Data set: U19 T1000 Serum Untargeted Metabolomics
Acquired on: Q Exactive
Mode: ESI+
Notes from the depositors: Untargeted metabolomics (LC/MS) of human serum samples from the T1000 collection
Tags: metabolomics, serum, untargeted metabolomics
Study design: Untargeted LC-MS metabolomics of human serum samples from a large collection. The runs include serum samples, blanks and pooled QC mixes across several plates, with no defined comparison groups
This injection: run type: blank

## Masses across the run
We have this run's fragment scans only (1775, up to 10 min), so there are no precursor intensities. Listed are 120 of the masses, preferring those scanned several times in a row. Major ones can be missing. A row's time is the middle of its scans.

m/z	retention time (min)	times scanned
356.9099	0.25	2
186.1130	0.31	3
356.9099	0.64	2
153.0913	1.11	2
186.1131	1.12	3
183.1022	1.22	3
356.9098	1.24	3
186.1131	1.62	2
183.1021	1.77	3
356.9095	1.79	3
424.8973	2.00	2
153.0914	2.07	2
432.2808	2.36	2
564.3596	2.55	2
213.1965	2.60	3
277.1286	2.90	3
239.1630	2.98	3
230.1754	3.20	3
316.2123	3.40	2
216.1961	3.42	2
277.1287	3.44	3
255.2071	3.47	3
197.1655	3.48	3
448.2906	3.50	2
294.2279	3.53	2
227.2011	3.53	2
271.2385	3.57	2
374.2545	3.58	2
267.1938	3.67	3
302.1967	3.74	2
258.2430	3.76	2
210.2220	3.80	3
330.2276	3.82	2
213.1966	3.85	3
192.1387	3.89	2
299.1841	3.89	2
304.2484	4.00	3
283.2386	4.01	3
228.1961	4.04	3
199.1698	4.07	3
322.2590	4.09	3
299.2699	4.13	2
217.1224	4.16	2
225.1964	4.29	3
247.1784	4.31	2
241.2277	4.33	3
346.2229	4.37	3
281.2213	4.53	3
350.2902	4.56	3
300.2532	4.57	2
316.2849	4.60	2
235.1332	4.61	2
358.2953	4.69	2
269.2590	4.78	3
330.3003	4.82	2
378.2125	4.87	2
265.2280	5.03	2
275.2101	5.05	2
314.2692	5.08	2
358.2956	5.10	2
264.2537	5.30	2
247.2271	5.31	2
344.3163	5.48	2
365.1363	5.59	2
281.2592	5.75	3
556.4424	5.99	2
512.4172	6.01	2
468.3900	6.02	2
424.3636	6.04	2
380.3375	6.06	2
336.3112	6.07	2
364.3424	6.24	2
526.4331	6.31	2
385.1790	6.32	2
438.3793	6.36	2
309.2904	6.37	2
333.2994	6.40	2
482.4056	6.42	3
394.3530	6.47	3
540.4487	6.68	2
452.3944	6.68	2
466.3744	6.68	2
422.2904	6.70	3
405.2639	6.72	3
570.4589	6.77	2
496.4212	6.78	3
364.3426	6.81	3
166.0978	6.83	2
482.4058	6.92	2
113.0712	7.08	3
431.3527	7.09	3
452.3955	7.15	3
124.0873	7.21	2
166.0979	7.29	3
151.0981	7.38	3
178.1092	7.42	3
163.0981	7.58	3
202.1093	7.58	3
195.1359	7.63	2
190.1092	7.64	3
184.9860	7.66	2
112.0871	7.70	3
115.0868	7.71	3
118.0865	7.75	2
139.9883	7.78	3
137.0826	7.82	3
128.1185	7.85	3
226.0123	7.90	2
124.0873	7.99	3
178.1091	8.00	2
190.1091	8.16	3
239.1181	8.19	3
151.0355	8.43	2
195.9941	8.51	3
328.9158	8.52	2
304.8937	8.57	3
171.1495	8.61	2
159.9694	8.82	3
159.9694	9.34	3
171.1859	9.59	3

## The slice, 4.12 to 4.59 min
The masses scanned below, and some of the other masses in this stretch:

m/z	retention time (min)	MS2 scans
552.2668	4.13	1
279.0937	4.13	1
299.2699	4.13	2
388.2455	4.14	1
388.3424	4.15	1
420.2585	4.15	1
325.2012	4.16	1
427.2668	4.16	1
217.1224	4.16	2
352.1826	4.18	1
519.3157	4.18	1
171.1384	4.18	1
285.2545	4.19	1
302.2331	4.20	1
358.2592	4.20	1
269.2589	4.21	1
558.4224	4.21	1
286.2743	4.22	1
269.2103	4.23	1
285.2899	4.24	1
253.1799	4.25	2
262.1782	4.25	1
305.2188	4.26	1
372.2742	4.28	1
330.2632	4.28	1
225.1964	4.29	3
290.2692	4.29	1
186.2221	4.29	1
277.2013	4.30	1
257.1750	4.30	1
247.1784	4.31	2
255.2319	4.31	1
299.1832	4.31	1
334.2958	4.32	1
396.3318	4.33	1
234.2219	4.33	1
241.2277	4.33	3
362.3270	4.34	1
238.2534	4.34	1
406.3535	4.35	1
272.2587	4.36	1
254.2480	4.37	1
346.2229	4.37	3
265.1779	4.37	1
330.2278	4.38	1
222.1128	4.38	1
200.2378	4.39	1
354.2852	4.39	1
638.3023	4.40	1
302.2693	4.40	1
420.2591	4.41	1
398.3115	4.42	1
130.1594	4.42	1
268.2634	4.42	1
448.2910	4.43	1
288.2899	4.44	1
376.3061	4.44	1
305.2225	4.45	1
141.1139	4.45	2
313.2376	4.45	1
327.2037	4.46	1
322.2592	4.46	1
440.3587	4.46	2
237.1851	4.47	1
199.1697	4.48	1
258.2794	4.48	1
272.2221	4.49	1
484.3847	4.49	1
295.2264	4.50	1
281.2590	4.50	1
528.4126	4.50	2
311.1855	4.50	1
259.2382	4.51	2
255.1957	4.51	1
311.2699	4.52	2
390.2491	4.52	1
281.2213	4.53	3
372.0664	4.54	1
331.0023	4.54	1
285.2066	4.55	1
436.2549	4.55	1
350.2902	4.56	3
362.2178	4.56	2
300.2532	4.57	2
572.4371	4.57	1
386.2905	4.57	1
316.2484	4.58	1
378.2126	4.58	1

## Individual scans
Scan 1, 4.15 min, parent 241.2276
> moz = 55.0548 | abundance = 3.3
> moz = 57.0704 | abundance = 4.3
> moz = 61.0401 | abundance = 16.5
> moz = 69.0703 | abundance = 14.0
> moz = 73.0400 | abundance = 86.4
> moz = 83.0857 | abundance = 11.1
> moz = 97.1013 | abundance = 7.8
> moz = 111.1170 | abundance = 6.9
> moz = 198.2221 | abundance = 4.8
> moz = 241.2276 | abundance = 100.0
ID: Composition C14H29N2O+; not identified further.
Annotated peaks: m/z 57.0704 C4H9+; m/z 69.0703 C5H9+; m/z 73.0400 C2H5N2O+; m/z 83.0857 C6H11+; m/z 97.1013 C7H13+; m/z 111.1170 C8H15+; m/z 198.2221 C13H28N+; m/z 241.2276 C14H29N2O+ (precursor)

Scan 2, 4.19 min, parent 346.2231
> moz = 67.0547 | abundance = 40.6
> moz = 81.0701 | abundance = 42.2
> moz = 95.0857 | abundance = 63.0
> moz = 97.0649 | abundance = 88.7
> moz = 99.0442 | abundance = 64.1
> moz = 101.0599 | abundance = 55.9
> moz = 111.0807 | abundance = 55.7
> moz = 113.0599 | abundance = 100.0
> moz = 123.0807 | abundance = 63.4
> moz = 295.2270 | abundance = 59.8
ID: Composition C17H32NO6+; not identified further.
Annotated peaks: m/z 67.0547 C5H7+; m/z 81.0701 C6H9+; m/z 95.0857 C7H11+; m/z 97.0649 C6H9O+; m/z 99.0442 C5H7O2+; m/z 101.0599 C5H9O2+; m/z 111.0807 C7H11O+; m/z 113.0599 C6H9O2+

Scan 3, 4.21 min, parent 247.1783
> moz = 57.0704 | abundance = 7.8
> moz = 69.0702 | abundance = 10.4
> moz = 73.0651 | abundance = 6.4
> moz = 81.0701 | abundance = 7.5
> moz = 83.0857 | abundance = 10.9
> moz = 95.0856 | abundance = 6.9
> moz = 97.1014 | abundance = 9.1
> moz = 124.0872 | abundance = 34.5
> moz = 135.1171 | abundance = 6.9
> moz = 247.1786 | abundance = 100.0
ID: Ion C13H24N2NaO+, likely [M+Na]+ of C13H24N2O; structure open. Another ion of the same compound would help confirm this.
Annotated peaks: m/z 57.0704 C4H9+; m/z 69.0702 C5H9+; m/z 73.0651 C4H9O+; m/z 81.0701 C6H9+; m/z 83.0857 C6H11+; m/z 95.0856 C7H11+; m/z 97.1014 C7H13+; m/z 135.1171 C10H15+; m/z 247.1786 C13H24N2NaO+ (precursor)

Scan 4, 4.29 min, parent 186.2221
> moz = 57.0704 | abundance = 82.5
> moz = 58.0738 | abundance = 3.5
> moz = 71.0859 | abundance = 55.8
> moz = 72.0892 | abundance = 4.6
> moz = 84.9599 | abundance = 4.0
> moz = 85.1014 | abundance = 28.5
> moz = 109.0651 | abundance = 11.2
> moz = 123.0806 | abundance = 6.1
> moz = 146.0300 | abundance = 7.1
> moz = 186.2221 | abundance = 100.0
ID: Composition C12H28N+; not identified further. Likely class: Organonitrogen compounds.
Annotated peaks: m/z 57.0704 C4H9+; m/z 71.0859 C5H11+; m/z 85.1014 C6H13+; m/z 186.2221 C12H28N+ (precursor)

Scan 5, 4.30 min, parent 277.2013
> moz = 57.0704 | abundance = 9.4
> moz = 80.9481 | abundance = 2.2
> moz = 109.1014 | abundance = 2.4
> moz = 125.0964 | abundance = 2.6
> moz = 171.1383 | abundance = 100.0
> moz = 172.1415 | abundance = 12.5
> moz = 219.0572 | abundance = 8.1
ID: [M+H]+ of C14H28O5; best candidate, uncertain: 2-[2-(2-hydroxyethoxy)ethoxy]ethyl octanoate, CCCCCCCC(=O)OCCOCCOCCO. Likely class: Fatty Acyls.
Annotated peaks: m/z 57.0704 C4H9+; m/z 171.1383 C10H19O2+
Candidates for C14H28O5 [M+H]+, with the chance of each: 63% 2-[2-(2-hydroxyethoxy)ethoxy]ethyl octanoate, CCCCCCCC(=O)OCCOCCOCCO; 37% none of these

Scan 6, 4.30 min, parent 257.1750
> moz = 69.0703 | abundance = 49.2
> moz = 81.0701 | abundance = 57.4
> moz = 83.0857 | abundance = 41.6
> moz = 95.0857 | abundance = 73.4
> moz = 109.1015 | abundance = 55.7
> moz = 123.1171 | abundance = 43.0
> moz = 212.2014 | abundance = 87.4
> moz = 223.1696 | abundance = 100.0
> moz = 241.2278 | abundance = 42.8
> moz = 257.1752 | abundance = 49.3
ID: Ion C14H25O4+, likely [M+H]+ of C14H24O4; structure open.
Annotated peaks: m/z 69.0703 C5H9+; m/z 81.0701 C6H9+; m/z 83.0857 C6H11+; m/z 95.0857 C7H11+; m/z 109.1015 C8H13+; m/z 123.1171 C9H15+; m/z 257.1752 C14H25O4+ (precursor)

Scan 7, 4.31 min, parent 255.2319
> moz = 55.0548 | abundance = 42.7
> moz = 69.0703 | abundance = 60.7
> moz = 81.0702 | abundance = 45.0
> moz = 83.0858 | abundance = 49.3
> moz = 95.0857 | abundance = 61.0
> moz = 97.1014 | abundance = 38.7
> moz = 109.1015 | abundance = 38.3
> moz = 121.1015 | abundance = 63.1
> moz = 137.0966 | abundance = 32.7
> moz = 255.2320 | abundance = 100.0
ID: Composition C16H31O2+; not identified further.
Annotated peaks: m/z 55.0548 C4H7+; m/z 69.0703 C5H9+; m/z 81.0702 C6H9+; m/z 83.0858 C6H11+; m/z 95.0857 C7H11+; m/z 97.1014 C7H13+; m/z 109.1015 C8H13+; m/z 121.1015 C9H13+; m/z 137.0966 C9H13O+; m/z 255.2320 C16H31O2+ (precursor)

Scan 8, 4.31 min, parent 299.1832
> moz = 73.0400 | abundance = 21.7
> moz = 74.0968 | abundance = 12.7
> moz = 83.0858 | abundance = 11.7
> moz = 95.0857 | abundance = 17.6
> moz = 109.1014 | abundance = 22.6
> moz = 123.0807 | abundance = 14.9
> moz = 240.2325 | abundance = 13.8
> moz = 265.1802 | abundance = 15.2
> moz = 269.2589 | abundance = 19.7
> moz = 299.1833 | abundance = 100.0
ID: Comes out with scan 5, and the two masses fit one molecule, C14H28O5, as [M+H]+ there and [M+Na]+ here. The ion is then C14H28NaO5+.
Annotated peaks: m/z 83.0858 C6H11+; m/z 95.0857 C7H11+; m/z 109.1014 C8H13+; m/z 299.1833 C14H28NaO5+ (precursor)

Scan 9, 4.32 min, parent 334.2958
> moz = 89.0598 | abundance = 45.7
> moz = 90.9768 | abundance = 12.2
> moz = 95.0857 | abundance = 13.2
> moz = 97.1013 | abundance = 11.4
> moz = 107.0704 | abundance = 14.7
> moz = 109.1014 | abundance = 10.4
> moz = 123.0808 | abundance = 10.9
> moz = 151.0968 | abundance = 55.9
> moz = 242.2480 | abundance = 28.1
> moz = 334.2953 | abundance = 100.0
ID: Best ion formula, uncertain: C18H40NO4+.
Annotated peaks: m/z 95.0857 C7H11+; m/z 97.1013 C7H13+; m/z 107.0704 C4H11O3+; m/z 109.1014 C8H13+; m/z 151.0968 C6H15O4+; m/z 242.2480 C15H32NO+; m/z 334.2953 C18H40NO4+ (precursor)

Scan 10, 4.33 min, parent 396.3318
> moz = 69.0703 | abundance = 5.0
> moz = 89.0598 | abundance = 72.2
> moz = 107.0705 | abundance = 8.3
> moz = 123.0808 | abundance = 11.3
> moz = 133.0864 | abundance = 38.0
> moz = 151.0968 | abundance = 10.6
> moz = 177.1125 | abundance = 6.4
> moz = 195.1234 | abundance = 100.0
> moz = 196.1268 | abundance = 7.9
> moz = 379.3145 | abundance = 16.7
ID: Ion C20H46NO6+, likely [M+NH4]+ of C20H42O6; structure open.
Annotated peaks: m/z 69.0703 C5H9+; m/z 89.0598 C4H9O2+; m/z 107.0705 C4H11O3+; m/z 133.0864 C6H13O3+; m/z 151.0968 C6H15O4+; m/z 177.1125 C8H17O4+; m/z 195.1234 C8H19O5+
Candidates for C20H42O6 [M+NH4]+, with the chance of each: 11% OCCCCCCCCCCCCOCCOCCOCCOCCO; 3% CCCCCCCCCCCC(O)OCCOCCOCCOCCO (in silico); 86% none of these

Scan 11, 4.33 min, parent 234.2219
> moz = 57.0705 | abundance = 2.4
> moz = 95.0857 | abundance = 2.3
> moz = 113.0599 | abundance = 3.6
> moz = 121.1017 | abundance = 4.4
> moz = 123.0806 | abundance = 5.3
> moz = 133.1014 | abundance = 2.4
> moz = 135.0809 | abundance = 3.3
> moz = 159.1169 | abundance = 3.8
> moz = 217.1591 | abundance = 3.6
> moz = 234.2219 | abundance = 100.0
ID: Best ion formula, uncertain: C16H28N+.

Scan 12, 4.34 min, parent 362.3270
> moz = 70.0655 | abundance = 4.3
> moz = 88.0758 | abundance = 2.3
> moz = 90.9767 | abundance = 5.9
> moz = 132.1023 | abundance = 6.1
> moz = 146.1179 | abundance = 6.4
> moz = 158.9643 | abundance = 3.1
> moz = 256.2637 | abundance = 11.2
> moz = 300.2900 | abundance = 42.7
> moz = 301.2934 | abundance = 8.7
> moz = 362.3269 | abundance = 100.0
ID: [M+H]+ of C20H43NO4; a weak lead is CCCCCCCCCCCCN(CCOCCO)CCOCCO or something close to it. Likely class: Organonitrogen compounds.
Annotated peaks: m/z 70.0655 C4H8N+; m/z 88.0758 C4H10NO+; m/z 132.1023 C6H14NO2+; m/z 146.1179 C7H16NO2+; m/z 256.2637 C16H34NO+; m/z 300.2900 C18H38NO2+; m/z 362.3269 C20H44NO4+ (precursor)

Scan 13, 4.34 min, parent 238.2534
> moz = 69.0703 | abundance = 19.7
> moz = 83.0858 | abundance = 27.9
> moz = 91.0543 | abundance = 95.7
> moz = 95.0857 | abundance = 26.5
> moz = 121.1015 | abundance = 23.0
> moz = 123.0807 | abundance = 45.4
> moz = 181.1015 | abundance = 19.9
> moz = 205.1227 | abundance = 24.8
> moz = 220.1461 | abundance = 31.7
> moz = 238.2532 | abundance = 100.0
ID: Best ion formula, uncertain: C16H32N+. Another ion of the same compound would help confirm this.

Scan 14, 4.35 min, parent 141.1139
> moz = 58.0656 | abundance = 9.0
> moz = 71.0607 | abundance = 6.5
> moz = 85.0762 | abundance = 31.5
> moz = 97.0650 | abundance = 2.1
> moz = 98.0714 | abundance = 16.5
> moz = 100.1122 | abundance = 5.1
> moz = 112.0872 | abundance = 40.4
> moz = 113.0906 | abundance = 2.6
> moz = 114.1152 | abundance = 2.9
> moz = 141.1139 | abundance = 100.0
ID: Likely Methenamine, C1N2CN3CN1CN(C2)C3 or a close isomer (C6H12N4, [M+H]+). Likely class: Diazinanes.
Annotated peaks: m/z 58.0656 C3H8N+; m/z 71.0607 C3H7N2+; m/z 85.0762 C4H9N2+; m/z 98.0714 C4H8N3+; m/z 112.0872 C5H10N3+; m/z 141.1139 C6H13N4+ (precursor)
Candidates for C6H12N4 [M+H]+, with the chance of each: 43% Methenamine, C1N2CN3CN1CN(C2)C3; 57% none of these

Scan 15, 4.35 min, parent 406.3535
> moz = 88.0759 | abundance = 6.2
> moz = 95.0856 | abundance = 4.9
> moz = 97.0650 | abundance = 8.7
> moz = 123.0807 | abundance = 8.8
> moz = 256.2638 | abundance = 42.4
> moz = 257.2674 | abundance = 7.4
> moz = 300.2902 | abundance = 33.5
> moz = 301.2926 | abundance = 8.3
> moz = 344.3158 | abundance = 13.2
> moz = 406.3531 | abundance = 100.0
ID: Best ion formula, uncertain: C22H48NO5+.
Annotated peaks: m/z 88.0759 C4H10NO+; m/z 95.0856 C7H11+; m/z 97.0650 C6H9O+; m/z 256.2638 C16H34NO+; m/z 300.2902 C18H38NO2+; m/z 344.3158 C20H42NO3+; m/z 406.3531 C22H48NO5+ (precursor)

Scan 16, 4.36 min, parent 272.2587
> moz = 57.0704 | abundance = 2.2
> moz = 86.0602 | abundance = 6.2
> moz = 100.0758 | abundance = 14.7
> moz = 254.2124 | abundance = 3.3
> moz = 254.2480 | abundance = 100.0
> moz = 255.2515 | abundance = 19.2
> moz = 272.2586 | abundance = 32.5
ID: Ion C16H34NO2+, likely [M+H]+ of C16H33NO2; structure open.
Annotated peaks: m/z 86.0602 C4H8NO+; m/z 100.0758 C5H10NO+; m/z 254.2480 C16H32NO+; m/z 272.2586 C16H34NO2+ (precursor)
Candidates for C16H33NO2 [M+H]+, with the chance of each: 11% CCCCCCCCCCCCN1CCOC(O)C1 (in silico); 89% none of these

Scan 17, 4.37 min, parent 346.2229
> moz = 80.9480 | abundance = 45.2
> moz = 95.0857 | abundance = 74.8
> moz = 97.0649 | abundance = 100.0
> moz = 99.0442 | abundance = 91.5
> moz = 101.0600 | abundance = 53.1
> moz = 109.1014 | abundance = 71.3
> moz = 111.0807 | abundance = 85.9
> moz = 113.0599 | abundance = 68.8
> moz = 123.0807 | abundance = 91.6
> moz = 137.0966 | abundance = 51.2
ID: Composition C17H32NO6+; not identified further.
Annotated peaks: m/z 95.0857 C7H11+; m/z 97.0649 C6H9O+; m/z 99.0442 C5H7O2+; m/z 101.0600 C5H9O2+; m/z 109.1014 C8H13+; m/z 111.0807 C7H11O+; m/z 113.0599 C6H9O2+; m/z 137.0966 C9H13O+

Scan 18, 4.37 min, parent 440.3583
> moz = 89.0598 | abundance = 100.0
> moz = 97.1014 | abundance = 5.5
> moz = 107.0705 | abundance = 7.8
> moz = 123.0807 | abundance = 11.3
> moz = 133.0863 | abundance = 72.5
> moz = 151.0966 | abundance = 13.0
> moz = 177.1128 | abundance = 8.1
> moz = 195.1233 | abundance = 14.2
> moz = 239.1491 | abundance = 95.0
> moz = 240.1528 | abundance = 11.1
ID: Ion C22H50NO7+, likely [M+NH4]+ of C22H46O7; structure open.
Annotated peaks: m/z 89.0598 C4H9O2+; m/z 97.1014 C7H13+; m/z 107.0705 C4H11O3+; m/z 133.0863 C6H13O3+; m/z 151.0966 C6H15O4+; m/z 177.1128 C8H17O4+; m/z 195.1233 C8H19O5+; m/z 239.1491 C10H23O6+
Candidates for C22H46O7 [M+NH4]+, with the chance of each: 21% OCCCCCCCCCCCCOCCOCCOCCOCCOCCO; 5% CCCCCCCCCCC(O)COCCOCCOCCOCCOCCO; 74% none of these

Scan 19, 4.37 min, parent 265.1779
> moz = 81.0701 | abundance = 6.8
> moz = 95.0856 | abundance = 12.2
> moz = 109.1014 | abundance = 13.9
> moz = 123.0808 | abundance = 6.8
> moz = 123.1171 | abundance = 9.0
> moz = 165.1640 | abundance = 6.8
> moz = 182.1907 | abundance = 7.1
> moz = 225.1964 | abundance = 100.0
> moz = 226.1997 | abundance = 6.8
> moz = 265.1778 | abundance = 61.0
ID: Best ion formula, uncertain: C14H26NaO3+. The call may need more than this one scan. Some main peaks are unassigned, so the spectrum may be mixed.

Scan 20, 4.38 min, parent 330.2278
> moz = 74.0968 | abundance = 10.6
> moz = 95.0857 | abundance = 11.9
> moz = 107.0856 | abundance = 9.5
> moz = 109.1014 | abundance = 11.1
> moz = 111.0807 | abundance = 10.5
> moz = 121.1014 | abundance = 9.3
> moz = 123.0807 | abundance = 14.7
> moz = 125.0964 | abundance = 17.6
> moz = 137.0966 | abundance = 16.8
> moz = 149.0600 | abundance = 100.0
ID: Best ion formula, uncertain: C17H32NO5+.
Annotated peaks: m/z 74.0968 C4H12N+; m/z 95.0857 C7H11+; m/z 107.0856 C8H11+; m/z 109.1014 C8H13+; m/z 111.0807 C7H11O+; m/z 121.1014 C9H13+; m/z 125.0964 C8H13O+; m/z 137.0966 C9H13O+; m/z 149.0600 C9H9O2+
Candidates for C17H28O5 [M+NH4]+, with the chance of each: 13% Methynolide, CCC1OC(=O)C(C)C(O)C(C)CC(C)C(=O)C=CC1(C)O; 87% none of these

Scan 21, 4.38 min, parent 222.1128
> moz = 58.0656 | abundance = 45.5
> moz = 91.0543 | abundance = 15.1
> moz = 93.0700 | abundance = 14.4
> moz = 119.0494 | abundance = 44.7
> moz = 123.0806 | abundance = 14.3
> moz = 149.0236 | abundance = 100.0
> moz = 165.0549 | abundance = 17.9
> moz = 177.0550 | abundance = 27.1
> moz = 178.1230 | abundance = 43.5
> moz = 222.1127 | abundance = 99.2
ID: Composition C12H16NO3+; not identified further.
Annotated peaks: m/z 58.0656 C3H8N+; m/z 91.0543 C7H7+; m/z 93.0700 C7H9+; m/z 119.0494 C8H7O+; m/z 149.0236 C8H5O3+; m/z 165.0549 C9H9O3+; m/z 177.0550 C10H9O3+; m/z 178.1230 C11H16NO+; m/z 222.1127 C12H16NO3+ (precursor)
Candidates for C12H16NO3 [M]+, with the chance of each: 10% C[N+](C)(C)CC(=O)c1ccc(C(=O)O)cc1 (in silico); 3% [2-(1,3-benzodioxol-5-yl)-2-oxoethyl]-trimethylazanium, C[N+](C)(C)CC(=O)c1ccc2c(c1)OCO2; 87% none of these

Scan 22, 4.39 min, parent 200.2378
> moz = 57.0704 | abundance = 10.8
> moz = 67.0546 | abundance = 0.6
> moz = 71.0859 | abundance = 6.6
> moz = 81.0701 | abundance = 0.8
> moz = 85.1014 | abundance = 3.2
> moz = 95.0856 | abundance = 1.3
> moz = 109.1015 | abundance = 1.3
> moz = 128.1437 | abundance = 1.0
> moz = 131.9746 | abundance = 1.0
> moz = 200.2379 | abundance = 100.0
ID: Composition C13H30N+; not identified further. Likely class: Organonitrogen compounds.
Annotated peaks: m/z 57.0704 C4H9+; m/z 71.0859 C5H11+; m/z 85.1014 C6H13+; m/z 128.1437 C8H18N+; m/z 200.2379 C13H30N+ (precursor)

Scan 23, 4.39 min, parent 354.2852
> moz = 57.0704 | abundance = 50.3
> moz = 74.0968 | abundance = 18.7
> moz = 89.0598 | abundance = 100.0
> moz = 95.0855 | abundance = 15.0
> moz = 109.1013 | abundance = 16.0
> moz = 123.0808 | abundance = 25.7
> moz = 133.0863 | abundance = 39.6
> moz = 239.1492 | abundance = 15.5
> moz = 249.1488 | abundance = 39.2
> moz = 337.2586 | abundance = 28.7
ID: Ion C17H40NO6+, likely [M+NH4]+ of C17H36O6; structure open. Likely class: Organooxygen compounds.
Annotated peaks: m/z 57.0704 C4H9+; m/z 89.0598 C4H9O2+; m/z 95.0855 C7H11+; m/z 109.1013 C8H13+; m/z 133.0863 C6H13O3+; m/z 239.1492 C10H23O6+; m/z 337.2586 C17H37O6+
Candidates for C17H36O6 [M+NH4]+, with the chance of each: 17% 2-[2-[2-[2-(2-heptoxyethoxy)ethoxy]ethoxy]ethoxy]ethanol, CCCCCCCOCCOCCOCCOCCOCCO; 6% CCC(C)CCCOCCOCCOCCOCCOCCO; 5% CC(C)CCCCOCCOCCOCCOCCOCCO; 72% none of these

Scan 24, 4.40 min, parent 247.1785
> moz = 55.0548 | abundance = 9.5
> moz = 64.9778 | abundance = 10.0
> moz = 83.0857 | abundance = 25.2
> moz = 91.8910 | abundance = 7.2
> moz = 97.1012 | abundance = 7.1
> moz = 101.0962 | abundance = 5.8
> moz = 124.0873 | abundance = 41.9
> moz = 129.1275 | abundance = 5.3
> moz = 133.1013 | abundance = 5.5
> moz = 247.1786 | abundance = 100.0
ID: Ion C13H24N2NaO+, likely [M+Na]+ of C13H24N2O; structure open. Another ion of the same compound would help confirm this.
Annotated peaks: m/z 55.0548 C4H7+; m/z 83.0857 C6H11+; m/z 97.1012 C7H13+; m/z 101.0962 C6H13O+; m/z 129.1275 C8H17O+; m/z 133.1013 C10H13+; m/z 247.1786 C13H24N2NaO+ (precursor)

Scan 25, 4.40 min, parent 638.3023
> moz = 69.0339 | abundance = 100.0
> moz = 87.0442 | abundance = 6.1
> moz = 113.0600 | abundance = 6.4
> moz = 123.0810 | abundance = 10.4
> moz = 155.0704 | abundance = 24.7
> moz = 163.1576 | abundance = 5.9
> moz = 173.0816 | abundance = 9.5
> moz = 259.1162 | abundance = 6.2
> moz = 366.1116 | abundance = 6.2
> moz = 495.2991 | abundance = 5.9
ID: Likely CC(O)CC(=O)OC(C)CC(=O)OC(C)CC(=O)OC(C)CC(=O)OC(C)CC(=O)OC(C)CC(=O)OC(C)CC(=O)O (C28H44O15, [M+NH4]+). Likely class: Carboxylic acids and derivatives.
Annotated peaks: m/z 69.0339 C4H5O+; m/z 87.0442 C4H7O2+; m/z 113.0600 C6H9O2+; m/z 155.0704 C8H11O3+; m/z 173.0816 C8H13O4+
Candidates for C28H44O15 [M+NH4]+, with the chance of each: 74% CC(O)CC(=O)OC(C)CC(=O)OC(C)CC(=O)OC(C)CC(=O)OC(C)CC(=O)OC(C)CC(=O)OC(C)CC(=O)O; 26% none of these

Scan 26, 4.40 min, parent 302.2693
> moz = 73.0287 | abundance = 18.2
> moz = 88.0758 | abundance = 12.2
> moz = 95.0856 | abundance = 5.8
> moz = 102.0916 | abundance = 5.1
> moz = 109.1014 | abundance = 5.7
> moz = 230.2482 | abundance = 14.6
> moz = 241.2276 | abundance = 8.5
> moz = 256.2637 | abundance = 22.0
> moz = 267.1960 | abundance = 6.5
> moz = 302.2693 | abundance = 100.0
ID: Composition C17H36NO3+; not identified further.
Annotated peaks: m/z 73.0287 C3H5O2+; m/z 88.0758 C4H10NO+; m/z 95.0856 C7H11+; m/z 102.0916 C5H12NO+; m/z 109.1014 C8H13+; m/z 230.2482 C14H32NO+; m/z 256.2637 C16H34NO+; m/z 302.2693 C17H36NO3+ (precursor)

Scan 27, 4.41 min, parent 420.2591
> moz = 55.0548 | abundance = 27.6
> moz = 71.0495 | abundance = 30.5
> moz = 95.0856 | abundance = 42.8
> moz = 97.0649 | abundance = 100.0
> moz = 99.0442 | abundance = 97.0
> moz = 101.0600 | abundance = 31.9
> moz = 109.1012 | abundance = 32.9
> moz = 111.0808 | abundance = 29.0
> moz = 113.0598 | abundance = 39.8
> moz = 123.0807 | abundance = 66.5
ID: Composition C20H38NO8+; not identified further.
Annotated peaks: m/z 55.0548 C4H7+; m/z 71.0495 C4H7O+; m/z 95.0856 C7H11+; m/z 97.0649 C6H9O+; m/z 99.0442 C5H7O2+; m/z 101.0600 C5H9O2+; m/z 109.1012 C8H13+; m/z 111.0808 C7H11O+; m/z 113.0598 C6H9O2+

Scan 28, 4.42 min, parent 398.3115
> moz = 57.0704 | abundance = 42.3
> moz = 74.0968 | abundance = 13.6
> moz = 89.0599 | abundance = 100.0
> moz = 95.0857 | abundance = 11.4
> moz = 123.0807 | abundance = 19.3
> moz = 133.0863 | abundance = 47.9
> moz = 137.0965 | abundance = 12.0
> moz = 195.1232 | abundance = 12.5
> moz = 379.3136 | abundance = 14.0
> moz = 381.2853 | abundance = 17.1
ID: Ion C19H44NO7+, likely [M+NH4]+ of C19H40O7; structure open. Likely class: Organooxygen compounds.
Annotated peaks: m/z 57.0704 C4H9+; m/z 89.0599 C4H9O2+; m/z 95.0857 C7H11+; m/z 133.0863 C6H13O3+; m/z 137.0965 C9H13O+; m/z 195.1232 C8H19O5+; m/z 381.2853 C19H41O7+
Candidates for C19H40O7 [M+NH4]+, with the chance of each: 26% CCCCCCCOCCOCCOCCOCCOCCOCCO; 74% none of these

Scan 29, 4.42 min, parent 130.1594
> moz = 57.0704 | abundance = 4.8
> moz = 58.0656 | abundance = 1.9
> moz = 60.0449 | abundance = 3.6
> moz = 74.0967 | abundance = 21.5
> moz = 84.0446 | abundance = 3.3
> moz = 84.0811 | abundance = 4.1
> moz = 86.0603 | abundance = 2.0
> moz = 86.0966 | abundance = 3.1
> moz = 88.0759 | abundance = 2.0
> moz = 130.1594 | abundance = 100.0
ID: Composition C8H20N+; not identified further. Likely class: Organonitrogen compounds.
Annotated peaks: m/z 57.0704 C4H9+; m/z 58.0656 C3H8N+; m/z 74.0967 C4H12N+; m/z 86.0966 C5H12N+; m/z 130.1594 C8H20N+ (precursor)

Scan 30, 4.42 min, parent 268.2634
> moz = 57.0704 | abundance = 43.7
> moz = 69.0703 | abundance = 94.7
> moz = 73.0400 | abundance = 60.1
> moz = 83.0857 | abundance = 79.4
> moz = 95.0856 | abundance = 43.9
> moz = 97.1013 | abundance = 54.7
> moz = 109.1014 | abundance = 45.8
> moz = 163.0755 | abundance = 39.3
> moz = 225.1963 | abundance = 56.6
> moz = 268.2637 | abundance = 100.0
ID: Composition C17H34NO+; not identified further. A better scan would help confirm this.
Annotated peaks: m/z 57.0704 C4H9+; m/z 69.0703 C5H9+; m/z 83.0857 C6H11+; m/z 95.0856 C7H11+; m/z 97.1013 C7H13+; m/z 109.1014 C8H13+; m/z 268.2637 C17H34NO+ (precursor)

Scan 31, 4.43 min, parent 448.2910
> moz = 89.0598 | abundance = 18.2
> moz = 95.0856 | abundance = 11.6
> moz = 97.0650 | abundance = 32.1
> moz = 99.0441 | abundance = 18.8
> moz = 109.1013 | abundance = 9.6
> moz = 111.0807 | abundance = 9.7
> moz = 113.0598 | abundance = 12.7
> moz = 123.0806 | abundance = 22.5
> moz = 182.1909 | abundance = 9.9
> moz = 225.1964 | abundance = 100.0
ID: Composition C22H42NO8+; not identified further.
Annotated peaks: m/z 89.0598 C4H9O2+; m/z 95.0856 C7H11+; m/z 97.0650 C6H9O+; m/z 99.0441 C5H7O2+; m/z 109.1013 C8H13+; m/z 111.0807 C7H11O+; m/z 113.0598 C6H9O2+; m/z 182.1909 C12H24N+

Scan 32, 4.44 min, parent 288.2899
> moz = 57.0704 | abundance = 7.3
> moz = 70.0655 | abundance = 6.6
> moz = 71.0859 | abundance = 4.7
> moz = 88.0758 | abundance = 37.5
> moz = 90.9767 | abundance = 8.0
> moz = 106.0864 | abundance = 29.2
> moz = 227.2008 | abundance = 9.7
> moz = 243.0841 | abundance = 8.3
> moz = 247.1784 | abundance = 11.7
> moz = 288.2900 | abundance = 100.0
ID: Composition C17H38NO2+; not identified further.
Annotated peaks: m/z 57.0704 C4H9+; m/z 70.0655 C4H8N+; m/z 71.0859 C5H11+; m/z 88.0758 C4H10NO+; m/z 106.0864 C4H12NO2+; m/z 288.2900 C17H38NO2+ (precursor)
Candidates for C17H34O2 [M+NH4]+, with the chance of each: 24% Methyl hexadecanoate, CCCCCCCCCCCCCCCC(=O)OC; 19% FA 17:0, CCCCCCCCCCCCCCCCC(=O)O; 57% none of these

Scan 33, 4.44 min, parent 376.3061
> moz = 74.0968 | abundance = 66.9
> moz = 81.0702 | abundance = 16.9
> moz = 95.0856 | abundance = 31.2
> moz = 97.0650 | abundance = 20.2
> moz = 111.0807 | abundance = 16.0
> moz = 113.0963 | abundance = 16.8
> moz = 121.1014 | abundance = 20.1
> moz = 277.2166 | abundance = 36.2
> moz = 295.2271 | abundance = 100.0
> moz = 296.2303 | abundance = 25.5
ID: Best ion formula, uncertain: C20H42NO5+.
Annotated peaks: m/z 81.0702 C6H9+; m/z 95.0856 C7H11+; m/z 97.0650 C6H9O+; m/z 111.0807 C7H11O+; m/z 113.0963 C7H13O+; m/z 121.1014 C9H13+; m/z 277.2166 C18H29O2+; m/z 295.2271 C18H31O3+

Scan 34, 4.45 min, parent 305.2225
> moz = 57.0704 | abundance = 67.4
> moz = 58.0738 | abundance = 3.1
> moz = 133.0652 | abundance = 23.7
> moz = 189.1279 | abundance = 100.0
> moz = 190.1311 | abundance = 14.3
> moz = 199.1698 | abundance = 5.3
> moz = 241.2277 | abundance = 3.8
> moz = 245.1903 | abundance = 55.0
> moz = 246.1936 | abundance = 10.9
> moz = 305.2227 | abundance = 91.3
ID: Ion C18H29N2O2+, likely [M+H]+ of C18H28N2O2; structure open.
Annotated peaks: m/z 57.0704 C4H9+; m/z 133.0652 C9H9O+; m/z 189.1279 C13H17O+; m/z 199.1698 C12H23O2+; m/z 245.1903 C17H25O+; m/z 305.2227 C18H29N2O2+ (precursor)

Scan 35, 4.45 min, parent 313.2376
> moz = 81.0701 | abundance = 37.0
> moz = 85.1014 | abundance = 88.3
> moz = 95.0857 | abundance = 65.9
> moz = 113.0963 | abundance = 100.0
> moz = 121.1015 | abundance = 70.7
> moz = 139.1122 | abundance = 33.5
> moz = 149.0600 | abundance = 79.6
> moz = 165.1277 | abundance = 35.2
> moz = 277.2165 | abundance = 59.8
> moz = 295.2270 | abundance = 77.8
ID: Composition C18H33O4+; not identified further.
Annotated peaks: m/z 81.0701 C6H9+; m/z 85.1014 C6H13+; m/z 95.0857 C7H11+; m/z 113.0963 C7H13O+; m/z 121.1015 C9H13+; m/z 139.1122 C9H15O+; m/z 149.0600 C9H9O2+; m/z 165.1277 C11H17O+; m/z 277.2165 C18H29O2+; m/z 295.2270 C18H31O3+

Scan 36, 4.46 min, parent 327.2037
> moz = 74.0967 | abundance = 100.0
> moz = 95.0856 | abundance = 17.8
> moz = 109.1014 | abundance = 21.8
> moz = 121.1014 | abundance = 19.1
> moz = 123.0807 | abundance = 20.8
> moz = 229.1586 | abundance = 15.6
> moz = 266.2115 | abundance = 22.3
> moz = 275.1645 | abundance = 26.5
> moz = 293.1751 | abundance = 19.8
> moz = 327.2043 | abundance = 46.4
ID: Elutes with scan 34, and together they fit one molecule, C18H28N2O2, as [M+H]+ there and [M+Na]+ here. That would make the ion C18H28N2NaO2+.
Annotated peaks: m/z 74.0967 C4H12N+; m/z 95.0856 C7H11+; m/z 109.1014 C8H13+; m/z 121.1014 C9H13+; m/z 229.1586 C16H21O+; m/z 327.2043 C18H28N2NaO2+ (precursor)

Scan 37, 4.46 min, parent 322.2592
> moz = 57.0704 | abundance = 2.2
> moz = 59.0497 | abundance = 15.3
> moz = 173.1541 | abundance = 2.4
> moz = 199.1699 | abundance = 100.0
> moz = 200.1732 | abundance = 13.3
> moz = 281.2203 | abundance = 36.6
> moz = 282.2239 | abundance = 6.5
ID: Composition C16H36NO5+; not identified further. Some main peaks are unassigned, so the spectrum may be mixed.

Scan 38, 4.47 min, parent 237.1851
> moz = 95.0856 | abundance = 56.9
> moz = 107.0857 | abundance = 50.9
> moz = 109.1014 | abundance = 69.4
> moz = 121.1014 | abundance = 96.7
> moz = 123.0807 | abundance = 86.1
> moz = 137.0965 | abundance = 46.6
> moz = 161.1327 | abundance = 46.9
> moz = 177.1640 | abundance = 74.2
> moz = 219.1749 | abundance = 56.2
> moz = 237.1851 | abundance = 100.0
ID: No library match. No formula scored well. Precursor loses H2O to 219.1749, C2H4O2 to 177.1640. By mass alone: 161.1327 C12H17+, 137.0965 C9H13O+, 121.1014 C9H13+, 109.1014 C8H13+, 107.0857 C8H11+, 95.0856 C7H11+.

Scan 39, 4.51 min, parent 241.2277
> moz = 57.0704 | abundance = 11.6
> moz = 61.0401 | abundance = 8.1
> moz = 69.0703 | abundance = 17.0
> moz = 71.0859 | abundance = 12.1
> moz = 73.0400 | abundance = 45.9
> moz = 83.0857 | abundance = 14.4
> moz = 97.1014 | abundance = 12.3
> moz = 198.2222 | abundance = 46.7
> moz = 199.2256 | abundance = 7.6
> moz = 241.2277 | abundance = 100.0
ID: Composition C14H29N2O+; not identified further.
Annotated peaks: m/z 57.0704 C4H9+; m/z 69.0703 C5H9+; m/z 71.0859 C5H11+; m/z 73.0400 C2H5N2O+; m/z 83.0857 C6H11+; m/z 97.1014 C7H13+; m/z 198.2222 C13H28N+; m/z 241.2277 C14H29N2O+ (precursor)

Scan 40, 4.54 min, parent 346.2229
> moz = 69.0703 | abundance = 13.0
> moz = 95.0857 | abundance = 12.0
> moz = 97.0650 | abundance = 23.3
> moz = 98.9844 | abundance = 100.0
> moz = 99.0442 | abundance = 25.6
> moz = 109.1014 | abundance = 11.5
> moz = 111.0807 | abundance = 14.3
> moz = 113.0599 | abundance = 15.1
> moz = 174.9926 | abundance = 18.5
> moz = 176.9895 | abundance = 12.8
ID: Best ion formula, uncertain: C17H32NO6+. A better scan would help confirm this. Some main peaks are unassigned, so the spectrum may be mixed.

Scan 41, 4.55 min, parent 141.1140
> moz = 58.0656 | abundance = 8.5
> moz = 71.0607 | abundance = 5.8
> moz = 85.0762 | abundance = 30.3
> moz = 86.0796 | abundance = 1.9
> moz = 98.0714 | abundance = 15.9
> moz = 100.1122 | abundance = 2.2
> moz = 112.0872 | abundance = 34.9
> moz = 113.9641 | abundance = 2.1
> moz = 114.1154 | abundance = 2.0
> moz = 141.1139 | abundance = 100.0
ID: Ion C6H13N4+, likely [M+H]+ of C6H12N4; structure open.
Annotated peaks: m/z 58.0656 C3H8N+; m/z 71.0607 C3H7N2+; m/z 85.0762 C4H9N2+; m/z 98.0714 C4H8N3+; m/z 112.0872 C5H10N3+; m/z 141.1139 C6H13N4+ (precursor)

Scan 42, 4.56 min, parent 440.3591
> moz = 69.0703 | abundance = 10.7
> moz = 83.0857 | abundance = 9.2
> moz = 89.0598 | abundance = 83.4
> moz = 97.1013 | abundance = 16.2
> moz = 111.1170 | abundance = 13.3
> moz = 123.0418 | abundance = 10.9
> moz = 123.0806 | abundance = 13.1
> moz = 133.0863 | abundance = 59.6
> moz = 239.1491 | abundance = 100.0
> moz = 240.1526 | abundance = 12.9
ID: Ion C22H50NO7+, likely [M+NH4]+ of C22H46O7; structure open.
Annotated peaks: m/z 69.0703 C5H9+; m/z 83.0857 C6H11+; m/z 89.0598 C4H9O2+; m/z 97.1013 C7H13+; m/z 111.1170 C8H15+; m/z 133.0863 C6H13O3+; m/z 239.1491 C10H23O6+
Candidates for C22H46O7 [M+NH4]+, with the chance of each: 21% OCCCCCCCCCCCCOCCOCCOCCOCCOCCO; 5% CCCCCCCCCCC(O)COCCOCCOCCOCCOCCO; 74% none of these

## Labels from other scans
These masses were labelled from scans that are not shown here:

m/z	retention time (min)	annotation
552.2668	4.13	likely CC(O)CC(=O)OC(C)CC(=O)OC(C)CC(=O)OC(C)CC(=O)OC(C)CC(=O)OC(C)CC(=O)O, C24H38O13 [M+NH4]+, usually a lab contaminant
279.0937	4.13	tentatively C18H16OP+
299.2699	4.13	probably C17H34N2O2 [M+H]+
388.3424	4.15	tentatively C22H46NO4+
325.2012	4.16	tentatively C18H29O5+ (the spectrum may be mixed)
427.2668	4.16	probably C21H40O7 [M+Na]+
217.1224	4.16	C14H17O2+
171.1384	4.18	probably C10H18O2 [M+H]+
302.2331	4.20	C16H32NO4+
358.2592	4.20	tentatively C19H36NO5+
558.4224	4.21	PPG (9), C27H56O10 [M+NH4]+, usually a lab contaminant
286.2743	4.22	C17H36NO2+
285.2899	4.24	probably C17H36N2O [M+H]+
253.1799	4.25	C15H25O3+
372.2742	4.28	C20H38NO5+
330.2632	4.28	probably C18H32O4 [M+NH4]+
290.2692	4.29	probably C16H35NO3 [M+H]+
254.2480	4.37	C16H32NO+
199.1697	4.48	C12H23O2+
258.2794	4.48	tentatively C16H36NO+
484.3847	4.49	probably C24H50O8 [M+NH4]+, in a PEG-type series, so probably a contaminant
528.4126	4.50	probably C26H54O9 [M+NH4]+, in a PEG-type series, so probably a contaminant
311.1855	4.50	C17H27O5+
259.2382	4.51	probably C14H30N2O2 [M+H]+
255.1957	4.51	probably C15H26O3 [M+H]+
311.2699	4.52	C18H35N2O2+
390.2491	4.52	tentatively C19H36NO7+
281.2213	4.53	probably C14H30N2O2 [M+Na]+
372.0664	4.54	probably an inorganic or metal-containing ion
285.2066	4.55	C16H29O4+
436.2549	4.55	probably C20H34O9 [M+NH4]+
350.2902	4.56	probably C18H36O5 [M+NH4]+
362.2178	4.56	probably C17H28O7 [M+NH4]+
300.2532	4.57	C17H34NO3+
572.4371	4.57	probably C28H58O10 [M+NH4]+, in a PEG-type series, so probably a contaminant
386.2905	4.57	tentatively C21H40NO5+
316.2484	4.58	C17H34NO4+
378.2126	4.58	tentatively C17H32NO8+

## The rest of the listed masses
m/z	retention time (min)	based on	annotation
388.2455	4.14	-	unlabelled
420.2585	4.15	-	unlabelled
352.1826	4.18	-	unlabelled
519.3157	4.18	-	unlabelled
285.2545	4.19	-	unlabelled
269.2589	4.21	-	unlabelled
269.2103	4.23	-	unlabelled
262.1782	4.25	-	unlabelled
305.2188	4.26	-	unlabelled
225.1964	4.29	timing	probably [M+H]+ of the molecule that gives 247.1784 (C13H24N2O)
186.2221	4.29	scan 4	C12H28N+
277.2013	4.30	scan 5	tentatively 2-[2-(2-hydroxyethoxy)ethoxy]ethyl octanoate, C14H28O5 [M+H]+, usually a lab contaminant
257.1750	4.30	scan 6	probably C14H24O4 [M+H]+
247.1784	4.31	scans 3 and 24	probably C13H24N2O [M+Na]+
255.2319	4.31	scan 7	C16H31O2+
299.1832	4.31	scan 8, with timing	probably [M+Na]+ of the molecule that gives 277.2013 (tentatively 2-[2-(2-hydroxyethoxy)ethoxy]ethyl octanoate), usually a lab contaminant
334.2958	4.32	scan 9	tentatively C18H40NO4+
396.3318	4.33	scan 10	probably C20H42O6 [M+NH4]+, in a PEG-type series, so probably a contaminant
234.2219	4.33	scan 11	tentatively C16H28N+
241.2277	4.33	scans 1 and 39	C14H29N2O+
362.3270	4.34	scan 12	tentatively CCCCCCCCCCCCN(CCOCCO)CCOCCO or an isomer, C20H43NO4 [M+H]+, usually a lab contaminant
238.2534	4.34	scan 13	tentatively C16H32N+
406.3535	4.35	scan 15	tentatively C22H48NO5+
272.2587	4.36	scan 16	probably C16H33NO2 [M+H]+
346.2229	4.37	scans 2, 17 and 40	C17H32NO6+
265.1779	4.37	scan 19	tentatively C14H26NaO3+ (the spectrum may be mixed)
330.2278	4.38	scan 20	tentatively C17H32NO5+
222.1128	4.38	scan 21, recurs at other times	C12H16NO3+ (perhaps background, or a peak's tail)
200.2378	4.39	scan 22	C13H30N+
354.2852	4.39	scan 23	probably C17H36O6 [M+NH4]+
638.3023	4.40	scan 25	likely CC(O)CC(=O)OC(C)CC(=O)OC(C)CC(=O)OC(C)CC(=O)OC(C)CC(=O)OC(C)CC(=O)OC(C)CC(=O)O, C28H44O15 [M+NH4]+, usually a lab contaminant
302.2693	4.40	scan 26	C17H36NO3+
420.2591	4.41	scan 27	C20H38NO8+
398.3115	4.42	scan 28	probably C19H40O7 [M+NH4]+
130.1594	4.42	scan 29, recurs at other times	C8H20N+ (perhaps background, or a peak's tail)
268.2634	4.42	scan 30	probably C17H34NO+
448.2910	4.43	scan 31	C22H42NO8+
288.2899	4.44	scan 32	C17H38NO2+
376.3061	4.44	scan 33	tentatively C20H42NO5+
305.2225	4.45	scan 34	probably C18H28N2O2 [M+H]+
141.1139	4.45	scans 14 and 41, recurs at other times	likely Methenamine or an isomer, C6H12N4 [M+H]+, usually a lab contaminant (perhaps background, or a peak's tail)
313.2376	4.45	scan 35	C18H33O4+
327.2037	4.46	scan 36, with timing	probably [M+Na]+ of the molecule that gives 305.2225 (C18H28N2O2)
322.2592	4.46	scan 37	probably C16H36NO5+ (the spectrum may be mixed)
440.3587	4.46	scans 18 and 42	probably C22H46O7 [M+NH4]+, in a PEG-type series, so probably a contaminant
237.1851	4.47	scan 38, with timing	probably [M+H-H2O]+ of the molecule that gives 255.1957 (C15H26O3)
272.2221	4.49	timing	probably [M+NH4]+ of the molecule that gives 255.1957 (C15H26O3)
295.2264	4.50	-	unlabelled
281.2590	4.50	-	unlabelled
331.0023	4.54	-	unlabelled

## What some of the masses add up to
- At 4.30 min, 2 masses probably come from one molecule, tentatively 2-[2-(2-hydroxyethoxy)ethoxy]ethyl octanoate (C14H28O5), usually a lab contaminant: 277.2013 [M+H]+ and 299.1832 [M+Na]+.
- At 4.31 min, 2 masses probably come from one molecule, C13H24N2O: 247.1784 [M+Na]+ and 225.1964 [M+H]+.
- At 4.45 min, 2 masses probably come from one molecule, C18H28N2O2: 305.2225 [M+H]+ and 327.2037 [M+Na]+.
- At 4.51 min, 3 masses probably come from one molecule, C15H26O3: 255.1957 [M+H]+, 272.2221 [M+NH4]+ and 237.1851 [M+H-H2O]+.